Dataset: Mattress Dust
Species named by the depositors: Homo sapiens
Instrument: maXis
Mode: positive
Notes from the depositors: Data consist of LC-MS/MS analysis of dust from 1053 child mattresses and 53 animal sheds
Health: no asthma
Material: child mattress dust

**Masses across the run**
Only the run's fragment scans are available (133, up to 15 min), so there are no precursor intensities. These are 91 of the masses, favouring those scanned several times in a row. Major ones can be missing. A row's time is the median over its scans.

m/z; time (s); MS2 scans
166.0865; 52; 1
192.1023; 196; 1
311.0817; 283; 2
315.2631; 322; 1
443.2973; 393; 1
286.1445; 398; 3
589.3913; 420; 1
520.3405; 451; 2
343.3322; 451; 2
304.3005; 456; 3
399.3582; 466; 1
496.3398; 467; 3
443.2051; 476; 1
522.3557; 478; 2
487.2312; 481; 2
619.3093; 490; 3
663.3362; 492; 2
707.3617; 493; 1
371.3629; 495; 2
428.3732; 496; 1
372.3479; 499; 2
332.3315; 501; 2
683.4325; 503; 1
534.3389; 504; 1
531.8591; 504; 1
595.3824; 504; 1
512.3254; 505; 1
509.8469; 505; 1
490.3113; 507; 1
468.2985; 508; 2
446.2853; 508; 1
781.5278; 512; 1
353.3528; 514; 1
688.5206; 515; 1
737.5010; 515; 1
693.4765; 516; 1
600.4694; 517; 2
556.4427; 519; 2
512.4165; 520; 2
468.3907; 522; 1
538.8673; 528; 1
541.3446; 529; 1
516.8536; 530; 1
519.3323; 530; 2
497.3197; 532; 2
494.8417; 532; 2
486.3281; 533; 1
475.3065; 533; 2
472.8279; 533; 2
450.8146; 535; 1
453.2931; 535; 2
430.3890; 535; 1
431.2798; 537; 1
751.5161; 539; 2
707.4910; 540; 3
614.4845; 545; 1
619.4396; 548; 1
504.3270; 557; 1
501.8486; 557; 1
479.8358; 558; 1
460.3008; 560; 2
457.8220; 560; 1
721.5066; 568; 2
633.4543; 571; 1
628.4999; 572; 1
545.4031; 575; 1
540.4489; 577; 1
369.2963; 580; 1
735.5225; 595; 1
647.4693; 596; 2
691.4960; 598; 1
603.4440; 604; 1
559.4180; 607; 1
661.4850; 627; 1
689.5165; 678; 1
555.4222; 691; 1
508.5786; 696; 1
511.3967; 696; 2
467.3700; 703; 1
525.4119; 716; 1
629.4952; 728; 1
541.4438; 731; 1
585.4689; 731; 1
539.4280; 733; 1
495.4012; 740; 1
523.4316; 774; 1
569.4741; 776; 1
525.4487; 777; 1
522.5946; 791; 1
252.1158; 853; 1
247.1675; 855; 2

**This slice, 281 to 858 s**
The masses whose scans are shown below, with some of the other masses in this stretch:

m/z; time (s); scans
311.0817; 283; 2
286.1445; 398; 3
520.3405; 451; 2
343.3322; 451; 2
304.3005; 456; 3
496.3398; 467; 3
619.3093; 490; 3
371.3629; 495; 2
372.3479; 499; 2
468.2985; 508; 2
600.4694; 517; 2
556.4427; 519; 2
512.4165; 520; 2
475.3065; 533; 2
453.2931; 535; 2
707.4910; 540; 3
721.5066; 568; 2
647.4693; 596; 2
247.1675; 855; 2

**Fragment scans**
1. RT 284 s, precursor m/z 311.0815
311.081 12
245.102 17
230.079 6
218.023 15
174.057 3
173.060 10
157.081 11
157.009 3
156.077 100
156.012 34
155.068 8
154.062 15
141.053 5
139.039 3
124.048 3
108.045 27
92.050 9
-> [M+H]+ of C12H14N4O4S, probably Sulfadimethoxine, COc1cc(NS(=O)(=O)c2ccc(N)cc2)nc(OC)n1. Likely class: Benzene and substituted derivatives.
Candidates for C12H14N4O4S [M+H]+, with the chance of each: Sulfadimethoxine, COc1cc(NS(=O)(=O)c2ccc(N)cc2)nc(OC)n1: 0.78 | sulphamoprine, COc1cc(OC)nc(NS(=O)(=O)c2ccc(N)cc2)n1: 0.09 | Sulfadoxine, COc1ncnc(NS(=O)(=O)c2ccc(N)cc2)c1OC: 0.05 | other: 0.08
Fragment ions: 311.081: precursor | 245.102: C12H13N4O2+ loss of H2O2S | 218.023: C6H8N3O4S+ from *S(=O)(=O)Nc1cc(OC)nc(OC)n1 | 156.077: C6H10N3O2+ from *Nc1cc(OC)nc(OC)n1 | 156.012: C6H6NO2S+ from *S(=O)(=O)c1ccc(N)cc1 | 154.062: C6H8N3O2+ from *Nc1cc(OC)nc(OC)n1 | 108.045: C6H6NO+ | 92.050: C6H6N+ from *c1ccc(N)cc1

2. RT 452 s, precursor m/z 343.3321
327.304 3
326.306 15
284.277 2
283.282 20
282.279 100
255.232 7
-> Ion C20H43N2O2+, likely [M+H]+ of C20H42N2O2; structure open.
Fragment ions: 326.306: C20H40NO2+ loss of NH3 | 282.279: C18H36NO+ loss of C2H7NO | 255.232: C16H31O2+ loss of C4H12N2

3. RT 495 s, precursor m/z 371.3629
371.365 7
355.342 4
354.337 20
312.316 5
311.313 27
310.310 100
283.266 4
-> Ion C22H47N2O2+, likely [M+H]+ of C22H46N2O2; structure open.
Fragment ions: 371.365: precursor | 354.337: C22H44NO2+ loss of NH3 | 310.310: C20H40NO+ loss of C2H7NO

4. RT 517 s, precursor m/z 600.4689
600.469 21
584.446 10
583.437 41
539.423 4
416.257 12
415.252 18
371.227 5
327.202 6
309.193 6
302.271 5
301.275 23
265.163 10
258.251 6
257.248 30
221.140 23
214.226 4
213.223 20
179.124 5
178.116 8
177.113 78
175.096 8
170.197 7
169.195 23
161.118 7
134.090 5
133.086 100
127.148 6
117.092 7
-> [M+NH4]+ of C30H62O10; a weak lead is Polidocanol, CCCCCCCCCCCCOCCOCCOCCOCCOCCOCCOCCOCCOCCO or something close to it. Likely class: Organooxygen compounds.
Fragment ions: 600.469: precursor | 583.437: C30H63O10+ loss of NH3 | 415.252: C18H39O10+ | 371.227: C16H35O9+ | 327.202: C14H31O8+ | 302.271: C17H36NO3+ | 301.275: C18H37O3+ | 265.163: C12H25O6+ | 257.248: C16H33O2+ | 221.140: C10H21O5+ | 213.223: C14H29O+ | 175.096: C8H15O4+ | 169.195: C12H25+ | 161.118: C8H17O3+ | 127.148: C9H19+ | 117.092: C6H13O2+

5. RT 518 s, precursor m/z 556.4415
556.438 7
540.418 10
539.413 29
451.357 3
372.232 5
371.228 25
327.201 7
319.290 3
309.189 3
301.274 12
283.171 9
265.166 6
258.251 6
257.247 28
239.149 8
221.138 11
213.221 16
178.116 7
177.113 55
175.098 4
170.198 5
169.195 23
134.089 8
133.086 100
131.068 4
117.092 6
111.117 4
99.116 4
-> [M+NH4]+ of C28H58O9; a weak lead is Octaethylene glycol monododecyl ether, CCCCCCCCCCCCOCCOCCOCCOCCOCCOCCOCCOCCO or something close to it. Likely class: Organooxygen compounds.
Fragment ions: 556.438: precursor | 539.413: C28H59O9+ loss of NH3 | 371.228: C16H35O9+ | 327.201: C14H31O8+ | 301.274: C18H37O3+ | 265.166: C12H25O6+ | 257.247: C16H33O2+ | 239.149: C10H23O6+ | 221.138: C10H21O5+ | 213.221: C14H29O+ | 175.098: C8H15O4+ | 169.195: C12H25+ | 131.068: C6H11O3+ | 117.092: C6H13O2+ | 99.116: C7H15+

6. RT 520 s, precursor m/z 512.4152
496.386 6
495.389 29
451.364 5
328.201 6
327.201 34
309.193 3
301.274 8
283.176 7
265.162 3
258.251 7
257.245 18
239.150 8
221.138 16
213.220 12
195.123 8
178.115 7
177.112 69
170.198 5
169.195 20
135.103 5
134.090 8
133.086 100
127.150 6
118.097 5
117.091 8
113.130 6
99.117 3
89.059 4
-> [M+NH4]+ of C26H54O8; a weak lead is Dodecylheptaglycol, CCCCCCCCCCCCOCCOCCOCCOCCOCCOCCOCCO or something close to it. Likely class: Organooxygen compounds.
Fragment ions: 496.386: C25H54NO8+ loss of CH4 | 495.389: C26H55O8+ loss of NH3 | 451.364: C24H51O7+ loss of C2H7NO | 327.201: C14H31O8+ | 283.176: C12H27O7+ | 257.245: C16H33O2+ | 239.150: C10H23O6+ | 221.138: C10H21O5+ | 213.220: C14H29O+ | 195.123: C8H19O5+ | 169.195: C12H25+ | 135.103: C6H15O3+ | 117.091: C6H13O2+ | 89.059: C4H9O2+

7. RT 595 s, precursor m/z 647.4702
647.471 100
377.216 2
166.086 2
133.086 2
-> Ion C33H68NaO10+, likely [M+Na]+ of C33H68O10; structure open. This scan alone may not settle the call.
Candidates for C33H68O10 [M+Na]+, with the chance of each: CCCCCCCCCCCCCCCOCCOCCOCCOCCOCCOCCOCCOCCOCCO: 0.17 | CCCCCCCCCCCCOCC(C)OCC(C)OCC(C)OCCOCCOCCOCCOCCOCCO: 0.07 | CCCCCCCCCCCCCOCCOCCOCCOCCOCCOCCOCCOCCOCCOCC: 0.06 | other: 0.70
Fragment ions: 647.471: precursor | 377.216: C16H34NaO8+

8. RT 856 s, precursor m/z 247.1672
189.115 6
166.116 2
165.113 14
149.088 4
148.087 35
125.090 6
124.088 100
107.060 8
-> Best ion formula, uncertain: C12H19N6+.
Fragment ions: 189.115: C10H13N4+ loss of C2H6N2 | 165.113: C8H13N4+ loss of C4H6N2 | 148.087: C8H10N3+ loss of C4H9N3 | 124.088: C6H10N3+ | 107.060: C6H7N2+

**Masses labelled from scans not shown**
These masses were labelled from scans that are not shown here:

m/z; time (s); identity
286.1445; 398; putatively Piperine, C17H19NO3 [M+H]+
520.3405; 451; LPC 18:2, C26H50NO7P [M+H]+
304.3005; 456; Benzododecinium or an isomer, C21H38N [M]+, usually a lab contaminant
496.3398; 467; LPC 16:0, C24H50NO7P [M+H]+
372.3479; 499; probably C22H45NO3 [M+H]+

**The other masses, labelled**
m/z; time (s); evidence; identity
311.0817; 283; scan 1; likely Sulfadimethoxine, C12H14N4O4S [M+H]+, often an added standard
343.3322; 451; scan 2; probably C20H42N2O2 [M+H]+
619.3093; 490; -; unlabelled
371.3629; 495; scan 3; probably C22H46N2O2 [M+H]+
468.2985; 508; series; likely an ethoxylated polymer, one of a series 44.026 Da apart in neutral mass
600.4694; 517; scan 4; tentatively Polidocanol or an isomer, C30H62O10 [M+NH4]+, usually a lab contaminant
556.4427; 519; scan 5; tentatively Octaethylene glycol monododecyl ether or an isomer, C28H58O9 [M+NH4]+, usually a lab contaminant
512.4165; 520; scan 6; tentatively Dodecylheptaglycol or an isomer, C26H54O8 [M+NH4]+, usually a lab contaminant
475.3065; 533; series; likely an ethoxylated polymer, one of a series 44.026 Da apart in neutral mass
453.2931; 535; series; likely an ethoxylated polymer, one of a series 44.026 Da apart in neutral mass
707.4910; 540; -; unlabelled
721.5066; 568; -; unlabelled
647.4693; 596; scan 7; probably C33H68O10 [M+Na]+
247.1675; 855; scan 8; tentatively C12H19N6+